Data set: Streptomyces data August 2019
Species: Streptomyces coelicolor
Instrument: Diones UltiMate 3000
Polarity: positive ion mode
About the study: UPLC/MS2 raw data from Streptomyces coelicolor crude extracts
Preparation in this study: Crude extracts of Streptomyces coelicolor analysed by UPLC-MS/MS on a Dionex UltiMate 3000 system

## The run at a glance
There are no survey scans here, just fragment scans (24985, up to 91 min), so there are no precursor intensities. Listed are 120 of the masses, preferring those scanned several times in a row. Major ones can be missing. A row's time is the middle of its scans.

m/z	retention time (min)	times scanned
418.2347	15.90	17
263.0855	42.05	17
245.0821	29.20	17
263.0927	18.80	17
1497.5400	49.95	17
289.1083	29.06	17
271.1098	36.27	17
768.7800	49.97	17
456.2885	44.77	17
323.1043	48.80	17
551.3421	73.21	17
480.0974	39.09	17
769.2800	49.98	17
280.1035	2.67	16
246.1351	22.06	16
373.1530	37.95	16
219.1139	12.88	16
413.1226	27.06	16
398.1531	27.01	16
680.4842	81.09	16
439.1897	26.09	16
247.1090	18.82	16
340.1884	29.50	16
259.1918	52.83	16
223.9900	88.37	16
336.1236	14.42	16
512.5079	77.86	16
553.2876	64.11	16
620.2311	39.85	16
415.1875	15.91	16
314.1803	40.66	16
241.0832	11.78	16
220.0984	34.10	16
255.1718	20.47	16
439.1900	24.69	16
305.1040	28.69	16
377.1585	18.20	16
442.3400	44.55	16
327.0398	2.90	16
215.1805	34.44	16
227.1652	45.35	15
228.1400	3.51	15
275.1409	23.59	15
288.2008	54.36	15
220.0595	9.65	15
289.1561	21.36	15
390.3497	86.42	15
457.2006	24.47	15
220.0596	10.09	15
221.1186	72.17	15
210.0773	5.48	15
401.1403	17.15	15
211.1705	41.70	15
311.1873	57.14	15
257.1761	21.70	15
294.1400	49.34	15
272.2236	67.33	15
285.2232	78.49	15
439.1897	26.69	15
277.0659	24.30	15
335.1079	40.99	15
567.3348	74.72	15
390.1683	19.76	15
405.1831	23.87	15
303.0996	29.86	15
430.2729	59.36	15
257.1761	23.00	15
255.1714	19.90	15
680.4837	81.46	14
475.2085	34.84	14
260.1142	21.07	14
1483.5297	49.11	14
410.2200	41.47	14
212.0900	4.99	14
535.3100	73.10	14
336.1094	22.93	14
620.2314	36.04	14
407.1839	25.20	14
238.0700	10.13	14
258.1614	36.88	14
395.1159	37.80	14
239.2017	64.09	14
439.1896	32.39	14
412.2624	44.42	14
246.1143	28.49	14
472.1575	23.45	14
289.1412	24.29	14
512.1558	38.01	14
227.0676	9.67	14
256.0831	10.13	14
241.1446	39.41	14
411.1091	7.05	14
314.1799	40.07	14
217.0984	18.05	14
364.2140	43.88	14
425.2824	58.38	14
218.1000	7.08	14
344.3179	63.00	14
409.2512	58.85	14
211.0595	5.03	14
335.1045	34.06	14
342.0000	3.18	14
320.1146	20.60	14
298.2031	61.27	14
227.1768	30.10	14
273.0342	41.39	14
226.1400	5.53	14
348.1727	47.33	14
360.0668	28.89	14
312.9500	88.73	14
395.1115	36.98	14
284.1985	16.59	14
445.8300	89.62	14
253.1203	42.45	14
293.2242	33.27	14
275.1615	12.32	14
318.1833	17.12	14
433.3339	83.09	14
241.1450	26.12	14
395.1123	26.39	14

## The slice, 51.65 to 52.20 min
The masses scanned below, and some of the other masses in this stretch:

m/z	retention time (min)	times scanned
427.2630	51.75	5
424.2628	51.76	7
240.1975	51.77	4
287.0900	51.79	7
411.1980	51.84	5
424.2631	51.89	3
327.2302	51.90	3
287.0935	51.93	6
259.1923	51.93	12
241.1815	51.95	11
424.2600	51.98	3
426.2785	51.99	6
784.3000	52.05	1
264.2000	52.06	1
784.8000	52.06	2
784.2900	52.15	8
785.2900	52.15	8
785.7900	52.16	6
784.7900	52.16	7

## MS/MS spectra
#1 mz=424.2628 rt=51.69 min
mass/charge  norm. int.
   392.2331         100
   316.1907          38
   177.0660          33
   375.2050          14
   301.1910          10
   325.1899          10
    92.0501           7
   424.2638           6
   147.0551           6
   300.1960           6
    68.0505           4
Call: Ion C25H34N3O3+, likely [M+H]+ of C25H33N3O3; structure open. This scan alone may not settle the call.
Chance of each structure for C25H33N3O3 [M+H]+:
COC1=CC(c2ccc[nH]2)=NC1=Cc1ccc(CCCCCCCCCCC(=O)O)[nH]1 42%
not listed 58%
Fragment ions:
424.2638: C25H34N3O3+ (precursor)
392.2331: C24H30N3O2+ loss of CH4O
316.1907: C19H26NO3+ loss of C6H8N2
301.1910: C18H25N2O2+ loss of C7H9NO
300.1960: C19H26NO2+ loss of C6H8N2O
177.0660: C9H9N2O2+
147.0551: C8H7N2O+
92.0501: C6H6N+
68.0505: C4H6N+

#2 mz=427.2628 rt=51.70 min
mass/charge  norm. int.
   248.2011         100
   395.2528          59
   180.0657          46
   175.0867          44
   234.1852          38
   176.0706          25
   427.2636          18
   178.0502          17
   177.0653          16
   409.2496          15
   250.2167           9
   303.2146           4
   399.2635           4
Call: Ion formula probably C25H35N2O4+. This scan alone may not settle the call.
Fragment ions:
427.2636: C25H35N2O4+ (precursor)
409.2496: C25H33N2O3+ loss of H2O
399.2635: C24H35N2O3+ loss of CO
250.2167: C16H28NO+ loss of C9H7NO3
248.2011: C16H26NO+ loss of C9H9NO3
234.1852: C15H24NO+ loss of C10H11NO3
180.0657: C9H10NO3+
178.0502: C9H8NO3+
177.0653: C9H9N2O2+
176.0706: C10H10NO2+
175.0867: C10H11N2O+

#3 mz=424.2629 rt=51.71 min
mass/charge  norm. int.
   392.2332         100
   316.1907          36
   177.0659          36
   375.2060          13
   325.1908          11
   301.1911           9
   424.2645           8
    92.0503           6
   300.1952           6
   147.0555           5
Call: Ion C25H34N3O3+, likely [M+H]+ of C25H33N3O3; structure open. This scan alone may not settle the call.
Chance of each structure for C25H33N3O3 [M+H]+:
COC1=CC(c2ccc[nH]2)=NC1=Cc1ccc(CCCCCCCCCCC(=O)O)[nH]1 42%
not listed 58%
Fragment ions:
424.2645: C25H34N3O3+ (precursor)
392.2332: C24H30N3O2+ loss of CH4O
375.2060: C24H27N2O2+
325.1908: C20H25N2O2+ loss of C5H9NO
316.1907: C19H26NO3+ loss of C6H8N2
301.1911: C18H25N2O2+ loss of C7H9NO
300.1952: C19H26NO2+ loss of C6H8N2O
177.0659: C9H9N2O2+
147.0555: C8H7N2O+
92.0503: C6H6N+

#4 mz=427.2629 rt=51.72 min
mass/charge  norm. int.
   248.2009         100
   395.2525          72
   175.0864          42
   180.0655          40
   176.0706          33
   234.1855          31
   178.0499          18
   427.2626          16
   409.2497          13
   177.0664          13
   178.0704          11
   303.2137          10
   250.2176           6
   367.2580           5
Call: Ion formula probably C25H35N2O4+. This scan alone may not settle the call.
Fragment ions:
427.2626: C25H35N2O4+ (precursor)
409.2497: C25H33N2O3+ loss of H2O
250.2176: C16H28NO+ loss of C9H7NO3
248.2009: C16H26NO+ loss of C9H9NO3
234.1855: C15H24NO+ loss of C10H11NO3
180.0655: C9H10NO3+
178.0499: C9H8NO3+
177.0664: C9H9N2O2+
176.0706: C10H10NO2+
175.0864: C10H11N2O+

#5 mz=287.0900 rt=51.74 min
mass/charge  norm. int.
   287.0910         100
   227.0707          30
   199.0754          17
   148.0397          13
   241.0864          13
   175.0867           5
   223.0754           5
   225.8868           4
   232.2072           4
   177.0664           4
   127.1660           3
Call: Formula: undetermined. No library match.

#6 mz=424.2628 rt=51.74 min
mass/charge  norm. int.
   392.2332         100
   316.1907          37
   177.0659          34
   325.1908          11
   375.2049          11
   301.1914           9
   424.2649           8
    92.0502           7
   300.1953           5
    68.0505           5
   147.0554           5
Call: Ion C25H34N3O3+, likely [M+H]+ of C25H33N3O3; structure open. This scan alone may not settle the call.
Chance of each structure for C25H33N3O3 [M+H]+:
COC1=CC(c2ccc[nH]2)=NC1=Cc1ccc(CCCCCCCCCCC(=O)O)[nH]1 37%
not listed 63%
Fragment ions:
424.2649: C25H34N3O3+ (precursor)
392.2332: C24H30N3O2+ loss of CH4O
325.1908: C20H25N2O2+ loss of C5H9NO
316.1907: C19H26NO3+ loss of C6H8N2
301.1914: C18H25N2O2+ loss of C7H9NO
300.1953: C19H26NO2+ loss of C6H8N2O
177.0659: C9H9N2O2+
147.0554: C8H7N2O+
92.0502: C6H6N+
68.0505: C4H6N+

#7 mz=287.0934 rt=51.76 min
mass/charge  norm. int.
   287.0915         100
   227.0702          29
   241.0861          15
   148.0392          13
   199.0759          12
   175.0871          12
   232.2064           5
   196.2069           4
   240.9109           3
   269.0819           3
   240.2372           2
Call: Precursor loses CH2O2 to 241.0861, C2H4O2 to 227.0702. Formula: undetermined. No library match.

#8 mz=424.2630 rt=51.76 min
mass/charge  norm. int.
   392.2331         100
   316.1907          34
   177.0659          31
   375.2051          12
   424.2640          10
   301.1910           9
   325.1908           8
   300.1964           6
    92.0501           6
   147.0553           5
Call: Ion C25H34N3O3+, likely [M+H]+ of C25H33N3O3; structure open. This scan alone may not settle the call.
Chance of each structure for C25H33N3O3 [M+H]+:
COC1=CC(c2ccc[nH]2)=NC1=Cc1ccc(CCCCCCCCCCC(=O)O)[nH]1 37%
not listed 63%
Fragment ions:
424.2640: C25H34N3O3+ (precursor)
392.2331: C24H30N3O2+ loss of CH4O
325.1908: C20H25N2O2+ loss of C5H9NO
316.1907: C19H26NO3+ loss of C6H8N2
301.1910: C18H25N2O2+ loss of C7H9NO
300.1964: C19H26NO2+ loss of C6H8N2O
177.0659: C9H9N2O2+
147.0553: C8H7N2O+
92.0501: C6H6N+

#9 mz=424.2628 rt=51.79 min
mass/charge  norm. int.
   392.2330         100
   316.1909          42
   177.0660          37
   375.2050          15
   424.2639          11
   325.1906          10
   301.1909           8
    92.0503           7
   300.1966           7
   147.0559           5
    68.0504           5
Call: Ion C25H34N3O3+, likely [M+H]+ of C25H33N3O3; structure open. This scan alone may not settle the call.
Chance of each structure for C25H33N3O3 [M+H]+:
COC1=CC(c2ccc[nH]2)=NC1=Cc1ccc(CCCCCCCCCCC(=O)O)[nH]1 37%
not listed 63%
Fragment ions:
424.2639: C25H34N3O3+ (precursor)
392.2330: C24H30N3O2+ loss of CH4O
325.1906: C20H25N2O2+ loss of C5H9NO
316.1909: C19H26NO3+ loss of C6H8N2
301.1909: C18H25N2O2+ loss of C7H9NO
300.1966: C19H26NO2+ loss of C6H8N2O
177.0660: C9H9N2O2+
147.0559: C8H7N2O+
92.0503: C6H6N+
68.0504: C4H6N+

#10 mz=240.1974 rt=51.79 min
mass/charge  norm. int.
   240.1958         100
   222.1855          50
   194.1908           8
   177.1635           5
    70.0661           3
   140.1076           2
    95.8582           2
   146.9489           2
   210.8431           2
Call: Ion C14H26NO2+, likely [M+H]+ of C14H25NO2; structure open.
Fragment ions:
240.1958: C14H26NO2+ (precursor)
222.1855: C14H24NO+ loss of H2O
194.1908: C13H24N+ loss of CH2O2
177.1635: C13H21+ loss of CH5NO2
140.1076: C8H14NO+ loss of C6H12O
70.0661: C4H8N+ loss of C10H18O2

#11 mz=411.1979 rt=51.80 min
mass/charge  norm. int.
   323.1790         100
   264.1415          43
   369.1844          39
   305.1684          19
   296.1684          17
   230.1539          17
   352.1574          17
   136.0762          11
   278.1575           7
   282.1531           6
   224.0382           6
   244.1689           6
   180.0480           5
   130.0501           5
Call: Ion C20H31N2O5S+, likely [M+H]+ of C20H30N2O5S; structure open. Likely class: Carboxylic acids and derivatives.
Fragment ions:
369.1844: C18H29N2O4S+ loss of C2H2O
352.1574: C18H26NO4S+ loss of C2H5NO
323.1790: C17H27N2O2S+ loss of C3H4O3
305.1684: C17H25N2OS+ loss of C3H6O4
296.1684: C16H26NO2S+ loss of C4H5NO3
282.1531: C15H24NO2S+ loss of C5H7NO3
278.1575: C16H24NOS+ loss of C4H7NO4
264.1415: C15H22NOS+ loss of C5H9NO4
244.1689: C16H22NO+ loss of C4H9NO4S
230.1539: C15H20NO+ loss of C5H11NO4S
224.0382: C10H10NO3S+ loss of C10H21NO2
180.0480: C9H10NOS+
136.0762: C8H10NO+
130.0501: C5H8NO3+

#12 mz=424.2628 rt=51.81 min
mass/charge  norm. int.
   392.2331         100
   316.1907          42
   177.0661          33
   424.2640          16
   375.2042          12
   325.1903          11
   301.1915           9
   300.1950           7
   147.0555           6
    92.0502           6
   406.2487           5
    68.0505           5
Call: Ion formula probably C25H34N3O3+. This scan alone may not settle the call.
Chance of each structure for C25H33N3O3 [M+H]+:
COC1=CC(c2ccc[nH]2)=NC1=Cc1ccc(CCCCCCCCCCC(=O)O)[nH]1 32%
not listed 68%
Fragment ions:
424.2640: C25H34N3O3+ (precursor)
406.2487: C25H32N3O2+ loss of H2O
392.2331: C24H30N3O2+ loss of CH4O
325.1903: C20H25N2O2+ loss of C5H9NO
316.1907: C19H26NO3+ loss of C6H8N2
301.1915: C18H25N2O2+ loss of C7H9NO
300.1950: C19H26NO2+ loss of C6H8N2O
177.0661: C9H9N2O2+
147.0555: C8H7N2O+
92.0502: C6H6N+
68.0505: C4H6N+

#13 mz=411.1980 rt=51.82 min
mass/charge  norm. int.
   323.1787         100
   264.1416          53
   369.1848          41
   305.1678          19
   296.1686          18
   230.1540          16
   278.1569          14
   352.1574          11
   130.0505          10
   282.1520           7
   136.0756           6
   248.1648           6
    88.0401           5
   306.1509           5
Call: Ion C20H31N2O5S+, likely [M+H]+ of C20H30N2O5S; structure open. Likely class: Carboxylic acids and derivatives.
Fragment ions:
369.1848: C18H29N2O4S+ loss of C2H2O
352.1574: C18H26NO4S+ loss of C2H5NO
323.1787: C17H27N2O2S+ loss of C3H4O3
306.1509: C20H20NO2+
305.1678: C17H25N2OS+ loss of C3H6O4
296.1686: C16H26NO2S+ loss of C4H5NO3
282.1520: C15H24NO2S+ loss of C5H7NO3
278.1569: C16H24NOS+ loss of C4H7NO4
264.1416: C15H22NOS+ loss of C5H9NO4
248.1648: C15H22NO2+ loss of C5H9NO3S
230.1540: C15H20NO+ loss of C5H11NO4S
136.0756: C8H10NO+
130.0505: C5H8NO3+
88.0401: C3H6NO2+

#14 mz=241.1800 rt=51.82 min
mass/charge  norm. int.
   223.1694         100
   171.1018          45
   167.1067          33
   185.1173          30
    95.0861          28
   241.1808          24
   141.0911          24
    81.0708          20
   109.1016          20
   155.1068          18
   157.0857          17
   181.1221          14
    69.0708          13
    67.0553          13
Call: Composition C14H25O3+; not identified further.
Fragment ions:
241.1808: C14H25O3+ (precursor)
223.1694: C14H23O2+ loss of H2O
185.1173: C10H17O3+ loss of C4H8
181.1221: C11H17O2+ loss of C3H8O
171.1018: C9H15O3+ loss of C5H10
167.1067: C10H15O2+ loss of C4H10O
157.0857: C8H13O3+ loss of C6H12
155.1068: C9H15O2+ loss of C5H10O
141.0911: C8H13O2+ loss of C6H12O
109.1016: C8H13+ loss of C6H12O3
95.0861: C7H11+ loss of C7H14O3
81.0708: C6H9+ loss of C8H16O3
69.0708: C5H9+ loss of C9H16O3
67.0553: C5H7+ loss of C9H18O3

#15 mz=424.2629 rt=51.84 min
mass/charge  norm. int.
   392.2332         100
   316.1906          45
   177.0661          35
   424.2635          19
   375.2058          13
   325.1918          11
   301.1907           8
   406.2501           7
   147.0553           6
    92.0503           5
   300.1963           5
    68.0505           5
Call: Ion formula probably C25H34N3O3+. This scan alone may not settle the call.
Fragment ions:
424.2635: C25H34N3O3+ (precursor)
406.2501: C25H32N3O2+ loss of H2O
392.2332: C24H30N3O2+ loss of CH4O
375.2058: C24H27N2O2+
325.1918: C20H25N2O2+ loss of C5H9NO
316.1906: C19H26NO3+ loss of C6H8N2
301.1907: C18H25N2O2+ loss of C7H9NO
300.1963: C19H26NO2+ loss of C6H8N2O
177.0661: C9H9N2O2+
147.0553: C8H7N2O+
92.0503: C6H6N+
68.0505: C4H6N+

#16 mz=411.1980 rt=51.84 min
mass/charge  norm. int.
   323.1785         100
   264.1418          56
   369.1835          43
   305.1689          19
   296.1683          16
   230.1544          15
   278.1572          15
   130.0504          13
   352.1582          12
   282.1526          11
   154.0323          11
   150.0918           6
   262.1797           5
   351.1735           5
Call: Ion C20H31N2O5S+, likely [M+H]+ of C20H30N2O5S; structure open. Likely class: Carboxylic acids and derivatives.
Fragment ions:
369.1835: C18H29N2O4S+ loss of C2H2O
352.1582: C18H26NO4S+ loss of C2H5NO
351.1735: C18H27N2O3S+ loss of C2H4O2
323.1785: C17H27N2O2S+ loss of C3H4O3
305.1689: C17H25N2OS+ loss of C3H6O4
296.1683: C16H26NO2S+ loss of C4H5NO3
282.1526: C15H24NO2S+ loss of C5H7NO3
278.1572: C16H24NOS+ loss of C4H7NO4
264.1418: C15H22NOS+ loss of C5H9NO4
262.1797: C16H24NO2+ loss of C4H7NO3S
230.1544: C15H20NO+ loss of C5H11NO4S
154.0323: C7H8NOS+
150.0918: C9H12NO+
130.0504: C5H8NO3+

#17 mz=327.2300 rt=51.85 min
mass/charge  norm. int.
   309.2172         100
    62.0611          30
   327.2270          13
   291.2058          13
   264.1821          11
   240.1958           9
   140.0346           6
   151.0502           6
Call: Ion C17H31N2O4+, likely [M+H]+ of C17H30N2O4; structure open.
Fragment ions:
327.2270: C17H31N2O4+ (precursor)
309.2172: C17H29N2O3+ loss of H2O
291.2058: C17H27N2O2+ loss of 2 H2O
240.1958: C14H26NO2+ loss of C3H5NO2
151.0502: C7H7N2O2+
140.0346: C6H6NO3+ loss of C11H25NO
62.0611: C2H8NO+

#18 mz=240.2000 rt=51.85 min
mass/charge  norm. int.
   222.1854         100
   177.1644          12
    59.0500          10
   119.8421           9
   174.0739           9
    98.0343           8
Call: Formula: undetermined. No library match.

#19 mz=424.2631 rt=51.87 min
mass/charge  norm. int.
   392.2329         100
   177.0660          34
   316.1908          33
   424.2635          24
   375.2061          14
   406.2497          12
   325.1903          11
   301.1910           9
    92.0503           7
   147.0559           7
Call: Ion formula probably C25H34N3O3+. This scan alone may not settle the call.
Fragment ions:
424.2635: C25H34N3O3+ (precursor)
406.2497: C25H32N3O2+ loss of H2O
392.2329: C24H30N3O2+ loss of CH4O
375.2061: C24H27N2O2+
325.1903: C20H25N2O2+ loss of C5H9NO
316.1908: C19H26NO3+ loss of C6H8N2
301.1910: C18H25N2O2+ loss of C7H9NO
177.0660: C9H9N2O2+
147.0559: C8H7N2O+
92.0503: C6H6N+

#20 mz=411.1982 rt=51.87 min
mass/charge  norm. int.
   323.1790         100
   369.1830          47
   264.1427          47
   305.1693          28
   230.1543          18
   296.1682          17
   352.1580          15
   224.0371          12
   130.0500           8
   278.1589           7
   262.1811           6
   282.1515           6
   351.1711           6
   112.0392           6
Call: Ion C20H31N2O5S+, likely [M+H]+ of C20H30N2O5S; structure open. Likely class: Carboxylic acids and derivatives.
Fragment ions:
352.1580: C18H26NO4S+ loss of C2H5NO
323.1790: C17H27N2O2S+ loss of C3H4O3
305.1693: C17H25N2OS+ loss of C3H6O4
296.1682: C16H26NO2S+ loss of C4H5NO3
282.1515: C15H24NO2S+ loss of C5H7NO3
278.1589: C16H24NOS+ loss of C4H7NO4
264.1427: C15H22NOS+ loss of C5H9NO4
262.1811: C16H24NO2+ loss of C4H7NO3S
230.1543: C15H20NO+ loss of C5H11NO4S
130.0500: C5H8NO3+
112.0392: C5H6NO2+

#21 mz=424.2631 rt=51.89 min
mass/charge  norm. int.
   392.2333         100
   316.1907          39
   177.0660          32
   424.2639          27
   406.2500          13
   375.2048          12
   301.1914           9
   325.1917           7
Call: Ion formula probably C25H34N3O3+. This scan alone may not settle the call.
Fragment ions:
424.2639: C25H34N3O3+ (precursor)
406.2500: C25H32N3O2+ loss of H2O
392.2333: C24H30N3O2+ loss of CH4O
325.1917: C20H25N2O2+ loss of C5H9NO
316.1907: C19H26NO3+ loss of C6H8N2
301.1914: C18H25N2O2+ loss of C7H9NO
177.0660: C9H9N2O2+

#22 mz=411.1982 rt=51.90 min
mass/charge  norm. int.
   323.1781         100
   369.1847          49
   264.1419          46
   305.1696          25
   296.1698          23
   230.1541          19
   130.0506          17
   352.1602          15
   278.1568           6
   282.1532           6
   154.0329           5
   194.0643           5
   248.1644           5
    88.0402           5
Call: Ion C20H31N2O5S+, likely [M+H]+ of C20H30N2O5S; structure open. Likely class: Carboxylic acids and derivatives.
Fragment ions:
369.1847: C18H29N2O4S+ loss of C2H2O
352.1602: C18H26NO4S+ loss of C2H5NO
305.1696: C17H25N2OS+ loss of C3H6O4
296.1698: C16H26NO2S+ loss of C4H5NO3
282.1532: C15H24NO2S+ loss of C5H7NO3
278.1568: C16H24NOS+ loss of C4H7NO4
264.1419: C15H22NOS+ loss of C5H9NO4
248.1644: C15H22NO2+ loss of C5H9NO3S
230.1541: C15H20NO+ loss of C5H11NO4S
194.0643: C10H12NOS+
154.0329: C7H8NOS+
130.0506: C5H8NO3+
88.0402: C3H6NO2+

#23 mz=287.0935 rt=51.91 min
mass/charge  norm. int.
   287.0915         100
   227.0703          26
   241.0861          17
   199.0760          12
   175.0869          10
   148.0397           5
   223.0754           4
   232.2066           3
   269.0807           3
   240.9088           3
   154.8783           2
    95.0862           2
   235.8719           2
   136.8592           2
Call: Ion C16H15O5+, likely [M+H]+ of C16H14O5; structure open.
Chance of each structure for C16H14O5 [M+H]+:
DNPA, CC1=C2C(=O)c3c(O)cccc3C=C2CC(CC(=O)O)O1 43%
CC1OC(CC(=O)O)CC2=C1C(=O)c1ccccc1C2=O 3%
not listed 54%
Fragment ions:
287.0915: C16H15O5+ (precursor)
269.0807: C16H13O4+ loss of H2O
241.0861: C15H13O3+ loss of CH2O2
227.0703: C14H11O3+ loss of C2H4O2
223.0754: C15H11O2+ loss of CH2O2 + H2O
199.0760: C13H11O2+ loss of C3H4O3

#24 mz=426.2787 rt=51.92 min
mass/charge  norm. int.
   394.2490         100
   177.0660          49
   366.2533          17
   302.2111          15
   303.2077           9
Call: Tentative formulas, best first: C25H36N3O3+, score 0.19. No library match.

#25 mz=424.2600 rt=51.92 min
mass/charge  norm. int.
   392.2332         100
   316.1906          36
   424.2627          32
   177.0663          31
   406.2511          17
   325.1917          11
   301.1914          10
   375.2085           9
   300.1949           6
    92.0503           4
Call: Ion formula probably C25H34N3O3+. This scan alone may not settle the call.
Fragment ions:
424.2627: C25H34N3O3+ (precursor)
406.2511: C25H32N3O2+ loss of H2O
392.2332: C24H30N3O2+ loss of CH4O
375.2085: C24H27N2O2+
325.1917: C20H25N2O2+ loss of C5H9NO
316.1906: C19H26NO3+ loss of C6H8N2
301.1914: C18H25N2O2+ loss of C7H9NO
177.0663: C9H9N2O2+
92.0503: C6H6N+

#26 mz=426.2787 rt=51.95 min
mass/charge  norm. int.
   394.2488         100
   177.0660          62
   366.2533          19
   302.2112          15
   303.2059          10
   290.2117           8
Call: Tentative formulas, best first: C25H36N3O3+, score 0.20. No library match.

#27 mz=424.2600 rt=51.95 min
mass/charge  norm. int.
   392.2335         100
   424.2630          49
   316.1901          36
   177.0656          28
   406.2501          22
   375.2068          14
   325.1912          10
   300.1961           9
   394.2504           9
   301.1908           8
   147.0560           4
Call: Ion formula probably C25H34N3O3+. This scan alone may not settle the call.
Fragment ions:
424.2630: C25H34N3O3+ (precursor)
406.2501: C25H32N3O2+ loss of H2O
394.2504: C24H32N3O2+ loss of CH2O
392.2335: C24H30N3O2+ loss of CH4O
375.2068: C24H27N2O2+
325.1912: C20H25N2O2+ loss of C5H9NO
316.1901: C19H26NO3+ loss of C6H8N2
301.1908: C18H25N2O2+ loss of C7H9NO
300.1961: C19H26NO2+ loss of C6H8N2O
177.0656: C9H9N2O2+
147.0560: C8H7N2O+

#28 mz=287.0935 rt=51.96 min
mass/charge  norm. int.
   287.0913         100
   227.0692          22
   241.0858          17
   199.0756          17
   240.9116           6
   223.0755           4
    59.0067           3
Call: Ion C16H15O5+, likely [M+H]+ of C16H14O5; structure open.
Chance of each structure for C16H14O5 [M+H]+:
DNPA, CC1=C2C(=O)c3c(O)cccc3C=C2CC(CC(=O)O)O1 43%
CC1OC(CC(=O)O)CC2=C1C(=O)c1ccccc1C2=O 3%
not listed 54%
Fragment ions:
287.0913: C16H15O5+ (precursor)
241.0858: C15H13O3+ loss of CH2O2
223.0755: C15H11O2+ loss of CH2O2 + H2O
199.0756: C13H11O2+ loss of C3H4O3

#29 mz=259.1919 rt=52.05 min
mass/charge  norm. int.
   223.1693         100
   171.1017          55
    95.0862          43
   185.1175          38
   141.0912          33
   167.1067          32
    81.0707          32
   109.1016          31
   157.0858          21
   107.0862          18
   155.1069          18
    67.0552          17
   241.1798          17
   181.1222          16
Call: Ion C14H27O4+, likely [M+H]+ of C14H26O4; structure open.
Fragment ions:
241.1798: C14H25O3+ loss of H2O
223.1693: C14H23O2+ loss of 2 H2O
185.1175: C10H17O3+ loss of C4H10O
181.1222: C11H17O2+
171.1017: C9H15O3+ loss of C5H12O
157.0858: C8H13O3+ loss of C6H14O
155.1069: C9H15O2+ loss of C5H12O2
141.0912: C8H13O2+ loss of C6H14O2
109.1016: C8H13+ loss of C6H14O4
107.0862: C8H11+
95.0862: C7H11+ loss of C7H16O4
81.0707: C6H9+ loss of C8H18O4
67.0552: C5H7+ loss of C9H20O4

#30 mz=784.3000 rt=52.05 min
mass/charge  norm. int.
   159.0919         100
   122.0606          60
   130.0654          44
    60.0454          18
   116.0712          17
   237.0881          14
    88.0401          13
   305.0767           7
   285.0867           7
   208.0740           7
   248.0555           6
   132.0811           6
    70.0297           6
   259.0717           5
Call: Small ions: 159.0919 C10H11N2+, 132.0811 C9H10N+, 130.0654 C9H8N+, 122.0606 C7H8NO+, 116.0712 C5H10NO2+, 88.0401 C3H6NO2+, 70.0297 C3H4NO+, 60.0454 C2H6NO+. Often a marker: 159.0919 (tryptophan immonium), 130.0654 (indole methylene); isomers are possible. Formula: undetermined. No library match.

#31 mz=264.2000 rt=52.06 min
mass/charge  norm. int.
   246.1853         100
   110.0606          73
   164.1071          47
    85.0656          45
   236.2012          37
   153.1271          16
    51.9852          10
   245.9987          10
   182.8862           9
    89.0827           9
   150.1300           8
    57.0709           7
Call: Small ions: 57.0709 C4H9+. Formula: undetermined. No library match.

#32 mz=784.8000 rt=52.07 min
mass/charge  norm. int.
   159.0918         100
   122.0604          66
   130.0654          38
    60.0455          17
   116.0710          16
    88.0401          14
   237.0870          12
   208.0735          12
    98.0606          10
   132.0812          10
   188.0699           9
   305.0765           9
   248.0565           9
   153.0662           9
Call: Small ions: 159.0918 C10H11N2+, 132.0812 C9H10N+, 130.0654 C9H8N+, 116.0710 C5H10NO2+, 98.0606 C5H8NO+, 88.0401 C3H6NO2+, 60.0455 C2H6NO+. Often a marker: 159.0918 (tryptophan immonium), 130.0654 (indole methylene); isomers are possible. Formula: undetermined. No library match.

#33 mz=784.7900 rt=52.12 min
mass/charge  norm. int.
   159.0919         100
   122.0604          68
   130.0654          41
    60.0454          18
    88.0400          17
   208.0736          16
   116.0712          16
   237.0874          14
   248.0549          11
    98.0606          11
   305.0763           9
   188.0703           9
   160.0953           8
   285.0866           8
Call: Small ions: 159.0919 C10H11N2+, 130.0654 C9H8N+, 116.0712 C5H10NO2+, 98.0606 C5H8NO+, 88.0400 C3H6NO2+, 60.0454 C2H6NO+. Often a marker: 159.0919 (tryptophan immonium), 130.0654 (indole methylene); isomers are possible. Formula: undetermined. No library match.

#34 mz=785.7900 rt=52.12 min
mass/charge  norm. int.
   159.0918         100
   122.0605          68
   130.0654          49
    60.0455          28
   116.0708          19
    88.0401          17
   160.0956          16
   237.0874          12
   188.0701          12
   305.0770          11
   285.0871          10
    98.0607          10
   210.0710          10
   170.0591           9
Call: Small ions: 159.0918 C10H11N2+, 130.0654 C9H8N+, 122.0605 C7H8NO+, 116.0708 C5H10NO2+, 98.0607 C5H8NO+, 88.0401 C3H6NO2+, 60.0455 C2H6NO+. Often a marker: 159.0918 (tryptophan immonium), 130.0654 (indole methylene); isomers are possible. Formula: undetermined. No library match.

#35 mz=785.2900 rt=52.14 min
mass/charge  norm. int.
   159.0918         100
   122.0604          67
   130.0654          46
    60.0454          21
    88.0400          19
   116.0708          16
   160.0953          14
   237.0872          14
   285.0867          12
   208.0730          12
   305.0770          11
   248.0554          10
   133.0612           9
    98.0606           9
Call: Small ions: 159.0918 C10H11N2+, 130.0654 C9H8N+, 116.0708 C5H10NO2+, 98.0606 C5H8NO+, 88.0400 C3H6NO2+, 60.0454 C2H6NO+. Often a marker: 159.0918 (tryptophan immonium), 130.0654 (indole methylene); isomers are possible. Formula: undetermined. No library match.

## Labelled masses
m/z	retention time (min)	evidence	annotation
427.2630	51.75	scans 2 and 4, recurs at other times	tentatively C25H35N2O4+ (perhaps background, or a peak's tail)
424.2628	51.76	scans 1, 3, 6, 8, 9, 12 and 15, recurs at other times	probably C25H33N3O3 [M+H]+ (perhaps background, or a peak's tail)
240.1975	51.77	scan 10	probably C14H25NO2 [M+H]+
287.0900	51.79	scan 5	unlabelled
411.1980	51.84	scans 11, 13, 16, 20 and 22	probably C20H30N2O5S [M+H]+
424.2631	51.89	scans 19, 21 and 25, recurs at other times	tentatively C25H34N3O3+ (perhaps background, or a peak's tail)
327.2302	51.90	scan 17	probably C17H30N2O4 [M+H]+
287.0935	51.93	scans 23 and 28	probably C16H14O5 [M+H]+
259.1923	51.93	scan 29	probably C14H26O4 [M+H]+
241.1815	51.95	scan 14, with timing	probably [M+H-H2O]+ of the molecule that gives 259.1923 (C14H26O4)
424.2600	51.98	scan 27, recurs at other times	tentatively C25H34N3O3+ (perhaps background, or a peak's tail)
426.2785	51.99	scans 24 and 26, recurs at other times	unlabelled (perhaps background, or a peak's tail)
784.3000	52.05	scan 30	unlabelled
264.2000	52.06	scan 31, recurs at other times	unlabelled (perhaps background, or a peak's tail)
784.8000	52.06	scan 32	unlabelled
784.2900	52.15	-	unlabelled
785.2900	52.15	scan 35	unlabelled
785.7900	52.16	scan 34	unlabelled
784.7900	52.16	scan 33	unlabelled

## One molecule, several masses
- At 51.93 min, 2 masses probably come from one molecule, C14H26O4: 259.1923 [M+H]+ and 241.1815 [M+H-H2O]+.